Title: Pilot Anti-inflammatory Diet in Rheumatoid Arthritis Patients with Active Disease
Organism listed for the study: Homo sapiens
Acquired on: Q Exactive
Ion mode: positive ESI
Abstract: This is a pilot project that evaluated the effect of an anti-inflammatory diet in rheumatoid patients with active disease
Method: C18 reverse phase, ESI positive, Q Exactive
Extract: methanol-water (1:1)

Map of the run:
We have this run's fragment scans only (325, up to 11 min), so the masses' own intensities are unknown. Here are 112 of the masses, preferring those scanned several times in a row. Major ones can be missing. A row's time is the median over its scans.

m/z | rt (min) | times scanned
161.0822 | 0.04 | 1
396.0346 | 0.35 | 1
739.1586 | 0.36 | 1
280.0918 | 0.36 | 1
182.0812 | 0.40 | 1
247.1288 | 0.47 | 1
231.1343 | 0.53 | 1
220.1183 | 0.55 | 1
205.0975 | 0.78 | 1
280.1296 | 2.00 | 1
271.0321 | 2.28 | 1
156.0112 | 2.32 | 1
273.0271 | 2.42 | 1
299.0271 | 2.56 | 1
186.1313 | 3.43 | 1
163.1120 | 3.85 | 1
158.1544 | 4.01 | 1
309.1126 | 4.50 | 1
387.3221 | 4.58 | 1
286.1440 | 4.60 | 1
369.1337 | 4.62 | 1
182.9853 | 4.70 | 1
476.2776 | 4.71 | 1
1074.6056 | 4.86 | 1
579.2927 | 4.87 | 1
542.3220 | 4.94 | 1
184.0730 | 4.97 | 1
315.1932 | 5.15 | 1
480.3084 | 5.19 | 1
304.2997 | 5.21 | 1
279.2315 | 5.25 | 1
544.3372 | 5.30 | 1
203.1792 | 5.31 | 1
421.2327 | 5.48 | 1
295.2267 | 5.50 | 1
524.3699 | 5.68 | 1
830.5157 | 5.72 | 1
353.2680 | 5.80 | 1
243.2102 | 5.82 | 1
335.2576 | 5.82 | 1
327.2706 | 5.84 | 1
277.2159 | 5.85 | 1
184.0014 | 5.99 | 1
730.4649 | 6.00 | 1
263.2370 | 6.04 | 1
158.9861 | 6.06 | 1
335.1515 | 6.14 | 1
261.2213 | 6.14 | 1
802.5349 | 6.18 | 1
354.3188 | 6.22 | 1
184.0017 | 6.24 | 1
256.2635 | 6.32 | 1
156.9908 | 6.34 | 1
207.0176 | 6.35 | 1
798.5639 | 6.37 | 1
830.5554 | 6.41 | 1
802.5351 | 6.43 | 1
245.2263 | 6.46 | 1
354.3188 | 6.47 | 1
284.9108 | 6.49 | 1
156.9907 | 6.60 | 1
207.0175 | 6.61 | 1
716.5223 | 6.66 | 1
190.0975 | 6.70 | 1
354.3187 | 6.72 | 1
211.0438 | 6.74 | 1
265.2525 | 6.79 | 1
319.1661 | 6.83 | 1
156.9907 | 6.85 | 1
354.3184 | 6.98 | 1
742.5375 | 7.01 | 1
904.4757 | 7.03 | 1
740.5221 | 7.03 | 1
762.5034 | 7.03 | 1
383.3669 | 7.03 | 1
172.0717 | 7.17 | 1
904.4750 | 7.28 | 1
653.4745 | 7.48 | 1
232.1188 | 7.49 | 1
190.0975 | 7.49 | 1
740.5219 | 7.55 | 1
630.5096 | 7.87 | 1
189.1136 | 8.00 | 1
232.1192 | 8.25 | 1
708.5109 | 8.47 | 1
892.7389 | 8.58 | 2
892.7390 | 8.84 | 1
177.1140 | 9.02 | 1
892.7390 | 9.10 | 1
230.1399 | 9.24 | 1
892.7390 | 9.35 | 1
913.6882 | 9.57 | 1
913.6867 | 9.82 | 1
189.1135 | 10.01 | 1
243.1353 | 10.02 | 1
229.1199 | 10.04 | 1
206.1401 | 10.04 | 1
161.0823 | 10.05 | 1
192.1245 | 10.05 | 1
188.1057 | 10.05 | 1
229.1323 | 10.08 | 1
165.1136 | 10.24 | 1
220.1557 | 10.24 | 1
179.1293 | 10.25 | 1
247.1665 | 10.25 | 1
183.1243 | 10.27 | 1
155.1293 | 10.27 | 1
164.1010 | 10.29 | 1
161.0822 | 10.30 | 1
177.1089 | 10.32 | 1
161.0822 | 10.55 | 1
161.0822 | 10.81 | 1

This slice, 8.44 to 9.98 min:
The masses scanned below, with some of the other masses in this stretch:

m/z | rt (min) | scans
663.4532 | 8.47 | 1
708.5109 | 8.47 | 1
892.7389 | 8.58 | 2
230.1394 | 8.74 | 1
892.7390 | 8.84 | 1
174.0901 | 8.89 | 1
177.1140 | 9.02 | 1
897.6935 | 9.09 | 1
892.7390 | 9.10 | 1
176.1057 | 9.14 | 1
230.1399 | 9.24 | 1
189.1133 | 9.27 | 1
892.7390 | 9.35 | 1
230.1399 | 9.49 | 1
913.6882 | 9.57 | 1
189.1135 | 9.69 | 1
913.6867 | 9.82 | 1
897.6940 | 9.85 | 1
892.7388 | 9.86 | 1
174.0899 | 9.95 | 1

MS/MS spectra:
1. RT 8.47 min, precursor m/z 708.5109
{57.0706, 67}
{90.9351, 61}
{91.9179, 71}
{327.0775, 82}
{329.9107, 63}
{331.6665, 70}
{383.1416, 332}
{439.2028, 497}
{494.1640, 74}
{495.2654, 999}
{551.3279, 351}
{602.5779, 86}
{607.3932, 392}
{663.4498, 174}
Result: Candidate ion formulas, none certain: C44H71NO4P+, score 0.14. By mass alone: 57.0706 C4H9+.

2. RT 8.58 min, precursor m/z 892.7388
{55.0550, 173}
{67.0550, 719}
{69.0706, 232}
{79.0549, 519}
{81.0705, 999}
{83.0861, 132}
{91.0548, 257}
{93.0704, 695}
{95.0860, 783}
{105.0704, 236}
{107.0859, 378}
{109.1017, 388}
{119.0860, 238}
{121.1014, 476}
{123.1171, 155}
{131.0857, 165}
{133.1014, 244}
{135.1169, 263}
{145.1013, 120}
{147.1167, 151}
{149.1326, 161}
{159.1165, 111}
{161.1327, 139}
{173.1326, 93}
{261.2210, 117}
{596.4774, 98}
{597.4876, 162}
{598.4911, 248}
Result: Tentative composition C57H98NO6+.
Annotated peaks:
  55.0550 C4H7+
  67.0550 C5H7+
  69.0706 C5H9+
  79.0549 C6H7+
  81.0705 C6H9+
  83.0861 C6H11+
  91.0548 C7H7+
  93.0704 C7H9+
  95.0860 C7H11+
  105.0704 C8H9+
  107.0859 C8H11+
  109.1017 C8H13+
  119.0860 C9H11+
  121.1014 C9H13+
  123.1171 C9H15+
  131.0857 C10H11+
  133.1014 C10H13+
  135.1169 C10H15+
  145.1013 C11H13+
  147.1167 C11H15+
  149.1326 C11H17+
  159.1165 C12H15+
  161.1327 C12H17+
  173.1326 C13H17+
  261.2210 C18H29O+
  597.4876 C39H65O4+

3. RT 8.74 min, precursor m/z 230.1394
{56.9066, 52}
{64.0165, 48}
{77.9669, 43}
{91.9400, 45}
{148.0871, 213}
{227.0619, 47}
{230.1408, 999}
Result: Tentative composition C12H16N5+. A better scan would help confirm this.

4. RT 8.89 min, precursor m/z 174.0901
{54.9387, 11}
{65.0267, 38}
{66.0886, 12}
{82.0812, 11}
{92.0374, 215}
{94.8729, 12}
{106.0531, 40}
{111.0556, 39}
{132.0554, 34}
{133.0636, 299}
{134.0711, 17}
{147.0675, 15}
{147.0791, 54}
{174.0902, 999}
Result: Neutral losses: HCN to 147.0791. By mass alone: 134.0711 C7H8N3+, 132.0554 C7H6N3+.

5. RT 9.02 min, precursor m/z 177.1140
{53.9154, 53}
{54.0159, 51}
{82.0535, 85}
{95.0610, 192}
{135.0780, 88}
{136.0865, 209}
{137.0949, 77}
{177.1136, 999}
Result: Tentative composition C9H13N4+. (p = 0.72).
Annotated peaks:
  95.0610 C5H7N2+ (C4H6N2 lost)
  136.0865 C7H10N3+ (C2H3N lost)
  137.0949 C7H11N3+•
  177.1136 C9H13N4+ precursor

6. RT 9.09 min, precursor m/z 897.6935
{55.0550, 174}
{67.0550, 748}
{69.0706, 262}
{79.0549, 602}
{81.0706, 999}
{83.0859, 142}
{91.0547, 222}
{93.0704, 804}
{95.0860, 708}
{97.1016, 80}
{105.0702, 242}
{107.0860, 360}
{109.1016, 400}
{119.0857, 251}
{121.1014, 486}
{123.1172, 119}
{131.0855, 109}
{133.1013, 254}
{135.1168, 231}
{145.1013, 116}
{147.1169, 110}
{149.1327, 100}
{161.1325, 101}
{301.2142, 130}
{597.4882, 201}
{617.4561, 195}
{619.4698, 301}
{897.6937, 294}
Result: C57H94NaO6+; most likely C57H94O6 as [M+Na]+. No structure assigned. (p = 0.93). Class: Glycerolipids.
Annotated peaks:
  55.0550 C4H7+
  67.0550 C5H7+
  69.0706 C5H9+
  79.0549 C6H7+
  81.0706 C6H9+
  83.0859 C6H11+
  91.0547 C7H7+
  93.0704 C7H9+
  95.0860 C7H11+
  97.1016 C7H13+
  105.0702 C8H9+
  107.0860 C8H11+
  109.1016 C8H13+
  119.0857 C9H11+
  121.1014 C9H13+
  123.1172 C9H15+
  131.0855 C10H11+
  133.1013 C10H13+
  135.1168 C10H15+
  145.1013 C11H13+
  147.1169 C11H15+
  149.1327 C11H17+
  161.1325 C12H17+
  301.2142 C18H30NaO2+
  619.4698 C39H64NaO4+
  897.6937 C57H94NaO6+ precursor

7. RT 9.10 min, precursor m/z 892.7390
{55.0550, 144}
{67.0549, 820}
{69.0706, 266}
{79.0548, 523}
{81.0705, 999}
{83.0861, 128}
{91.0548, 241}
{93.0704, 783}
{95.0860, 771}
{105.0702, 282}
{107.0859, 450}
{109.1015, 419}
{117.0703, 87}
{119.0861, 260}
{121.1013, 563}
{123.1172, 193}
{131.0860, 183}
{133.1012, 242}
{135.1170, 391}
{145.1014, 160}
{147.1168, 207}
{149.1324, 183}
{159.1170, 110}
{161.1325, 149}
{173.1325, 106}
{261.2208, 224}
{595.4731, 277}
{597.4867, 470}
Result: triacylglycerol; TG 54:8; C57H94O6; [M+NH4]+. Only the total of carbons and double bonds is known.
Annotated peaks:
  55.0550 C4H7+
  67.0549 C5H7+
  69.0706 C5H9+
  79.0548 C6H7+
  81.0705 C6H9+
  83.0861 C6H11+
  91.0548 C7H7+
  93.0704 C7H9+
  95.0860 C7H11+
  105.0702 C8H9+
  107.0859 C8H11+
  109.1015 C8H13+
  117.0703 C9H9+
  119.0861 C9H11+
  121.1013 C9H13+
  123.1172 C9H15+
  131.0860 C10H11+
  133.1012 C10H13+
  135.1170 C10H15+
  145.1014 C11H13+
  147.1168 C11H15+
  149.1324 C11H17+
  159.1170 C12H15+
  161.1325 C12H17+
  173.1325 C13H17+
  261.2208 C18H29O+
  595.4731 C39H63O4+
  597.4867 C39H65O4+

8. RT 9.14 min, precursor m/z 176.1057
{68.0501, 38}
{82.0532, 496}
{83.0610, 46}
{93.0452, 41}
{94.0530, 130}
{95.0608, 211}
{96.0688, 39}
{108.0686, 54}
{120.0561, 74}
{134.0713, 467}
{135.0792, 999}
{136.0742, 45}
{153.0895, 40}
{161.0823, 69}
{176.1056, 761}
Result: By mass alone: 134.0713 C7H8N3+, 120.0561 C6H6N3+.

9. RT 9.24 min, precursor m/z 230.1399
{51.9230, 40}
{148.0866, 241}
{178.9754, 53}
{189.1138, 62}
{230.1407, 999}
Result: Tentative composition C12H16N5+. (p = 0.57).
Annotated peaks:
  148.0866 C8H10N3+ (C4H6N2 lost)
  189.1138 C10H13N4+ (C2H3N lost)
  230.1407 C12H16N5+ precursor

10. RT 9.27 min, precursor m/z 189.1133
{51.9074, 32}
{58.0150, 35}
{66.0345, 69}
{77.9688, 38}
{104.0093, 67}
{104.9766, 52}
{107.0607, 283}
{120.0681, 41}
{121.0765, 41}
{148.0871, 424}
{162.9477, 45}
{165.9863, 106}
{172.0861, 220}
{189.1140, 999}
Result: Ion formula C10H13N4+; adduct and structure open. A better scan would help confirm this. (p = 0.96).
Annotated peaks:
  66.0345 C4H4N+ (C6H9N3 lost)
  107.0607 C6H7N2+ (C4H6N2 lost)
  121.0765 C7H9N2+ (C3H4N2 lost)
  148.0871 C8H10N3+ (C2H3N lost)
  189.1140 C10H13N4+ precursor

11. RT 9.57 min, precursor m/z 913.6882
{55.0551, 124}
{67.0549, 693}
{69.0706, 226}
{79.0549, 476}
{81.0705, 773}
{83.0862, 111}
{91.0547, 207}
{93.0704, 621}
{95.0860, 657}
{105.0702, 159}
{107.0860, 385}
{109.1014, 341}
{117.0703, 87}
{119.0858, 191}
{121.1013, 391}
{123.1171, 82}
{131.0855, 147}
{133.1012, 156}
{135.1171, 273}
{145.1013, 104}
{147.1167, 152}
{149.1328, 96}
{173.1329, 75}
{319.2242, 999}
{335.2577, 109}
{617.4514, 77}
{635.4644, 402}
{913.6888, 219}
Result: Tentative composition C57H94NaO7+.
Annotated peaks:
  55.0551 C4H7+
  67.0549 C5H7+
  69.0706 C5H9+
  79.0549 C6H7+
  81.0705 C6H9+
  83.0862 C6H11+
  91.0547 C7H7+
  93.0704 C7H9+
  95.0860 C7H11+
  105.0702 C8H9+
  107.0860 C8H11+
  109.1014 C8H13+
  117.0703 C9H9+
  119.0858 C9H11+
  121.1013 C9H13+
  123.1171 C9H15+
  131.0855 C10H11+
  133.1012 C10H13+
  135.1171 C10H15+
  145.1013 C11H13+
  147.1167 C11H15+
  149.1328 C11H17+
  173.1329 C13H17+
  319.2242 C18H32NaO3+
  635.4644 C39H64NaO5+
  913.6888 C57H94NaO7+ precursor

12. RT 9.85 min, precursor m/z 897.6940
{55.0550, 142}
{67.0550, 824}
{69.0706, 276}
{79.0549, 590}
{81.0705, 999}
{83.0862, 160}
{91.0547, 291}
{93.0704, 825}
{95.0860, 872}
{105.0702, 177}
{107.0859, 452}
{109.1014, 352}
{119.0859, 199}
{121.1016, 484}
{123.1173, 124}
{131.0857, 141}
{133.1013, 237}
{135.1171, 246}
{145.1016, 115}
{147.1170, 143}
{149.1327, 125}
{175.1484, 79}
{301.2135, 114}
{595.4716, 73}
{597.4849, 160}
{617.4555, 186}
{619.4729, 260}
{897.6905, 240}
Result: C57H94NaO6+; most likely C57H94O6 as [M+Na]+. No structure assigned. (p = 0.92). Class: Glycerolipids.
Annotated peaks:
  55.0550 C4H7+
  67.0550 C5H7+
  69.0706 C5H9+
  79.0549 C6H7+
  81.0705 C6H9+
  83.0862 C6H11+
  91.0547 C7H7+
  93.0704 C7H9+
  95.0860 C7H11+
  105.0702 C8H9+
  107.0859 C8H11+
  109.1014 C8H13+
  119.0859 C9H11+
  121.1016 C9H13+
  123.1173 C9H15+
  131.0857 C10H11+
  133.1013 C10H13+
  135.1171 C10H15+
  145.1016 C11H13+
  147.1170 C11H15+
  149.1327 C11H17+
  175.1484 C13H19+
  301.2135 C18H30NaO2+
  597.4849 C37H66NaO4+
  897.6905 C57H94NaO6+ precursor

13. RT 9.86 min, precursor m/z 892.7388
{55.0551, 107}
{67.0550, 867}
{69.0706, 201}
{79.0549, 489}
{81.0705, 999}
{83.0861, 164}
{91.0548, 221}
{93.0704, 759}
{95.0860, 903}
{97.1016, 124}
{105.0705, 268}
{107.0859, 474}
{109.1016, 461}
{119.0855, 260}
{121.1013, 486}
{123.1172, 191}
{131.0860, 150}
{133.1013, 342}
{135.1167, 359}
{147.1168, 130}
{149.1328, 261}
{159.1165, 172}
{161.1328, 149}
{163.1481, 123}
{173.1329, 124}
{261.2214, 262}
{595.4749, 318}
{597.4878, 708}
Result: Lipid: TG 54:8 (C57H94O6, [M+NH4]+). Only the total of carbons and double bonds is known.
Annotated peaks:
  55.0551 C4H7+
  67.0550 C5H7+
  69.0706 C5H9+
  79.0549 C6H7+
  81.0705 C6H9+
  83.0861 C6H11+
  91.0548 C7H7+
  93.0704 C7H9+
  95.0860 C7H11+
  97.1016 C7H13+
  105.0705 C8H9+
  107.0859 C8H11+
  109.1016 C8H13+
  119.0855 C9H11+
  121.1013 C9H13+
  123.1172 C9H15+
  131.0860 C10H11+
  133.1013 C10H13+
  135.1167 C10H15+
  147.1168 C11H15+
  149.1328 C11H17+
  159.1165 C12H15+
  161.1328 C12H17+
  163.1481 C12H19+
  173.1329 C13H17+
  261.2214 C18H29O+
  595.4749 C39H63O4+
  597.4878 C39H65O4+

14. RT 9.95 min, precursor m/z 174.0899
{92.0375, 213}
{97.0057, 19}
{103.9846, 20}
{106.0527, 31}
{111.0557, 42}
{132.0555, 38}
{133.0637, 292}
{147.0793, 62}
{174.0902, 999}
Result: Neutral losses: HCN to 147.0793. By mass alone: 132.0555 C7H6N3+.

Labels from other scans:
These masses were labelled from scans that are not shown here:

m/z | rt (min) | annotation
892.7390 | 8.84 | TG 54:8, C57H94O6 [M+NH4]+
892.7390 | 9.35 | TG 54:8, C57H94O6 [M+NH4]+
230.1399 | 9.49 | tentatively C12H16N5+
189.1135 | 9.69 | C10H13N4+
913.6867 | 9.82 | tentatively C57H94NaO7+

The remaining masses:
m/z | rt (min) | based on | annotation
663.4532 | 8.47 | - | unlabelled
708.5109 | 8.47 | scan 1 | unlabelled
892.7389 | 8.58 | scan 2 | tentatively C57H98NO6+
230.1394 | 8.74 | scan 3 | tentatively C12H16N5+
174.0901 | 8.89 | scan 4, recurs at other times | unlabelled (perhaps background, or a peak's tail)
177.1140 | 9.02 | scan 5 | tentatively C9H13N4+
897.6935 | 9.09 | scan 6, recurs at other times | probably C57H94O6 [M+Na]+ (perhaps background, or a peak's tail)
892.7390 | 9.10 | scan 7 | TG 54:8, C57H94O6 [M+NH4]+
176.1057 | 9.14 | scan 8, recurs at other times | unlabelled (perhaps background, or a peak's tail)
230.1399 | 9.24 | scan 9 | tentatively C12H16N5+
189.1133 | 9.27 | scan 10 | probably C10H13N4+
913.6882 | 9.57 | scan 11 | tentatively C57H94NaO7+
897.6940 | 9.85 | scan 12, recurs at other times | probably C57H94O6 [M+Na]+ (perhaps background, or a peak's tail)
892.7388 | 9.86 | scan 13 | TG 54:8, C57H94O6 [M+NH4]+
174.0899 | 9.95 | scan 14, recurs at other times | unlabelled (perhaps background, or a peak's tail)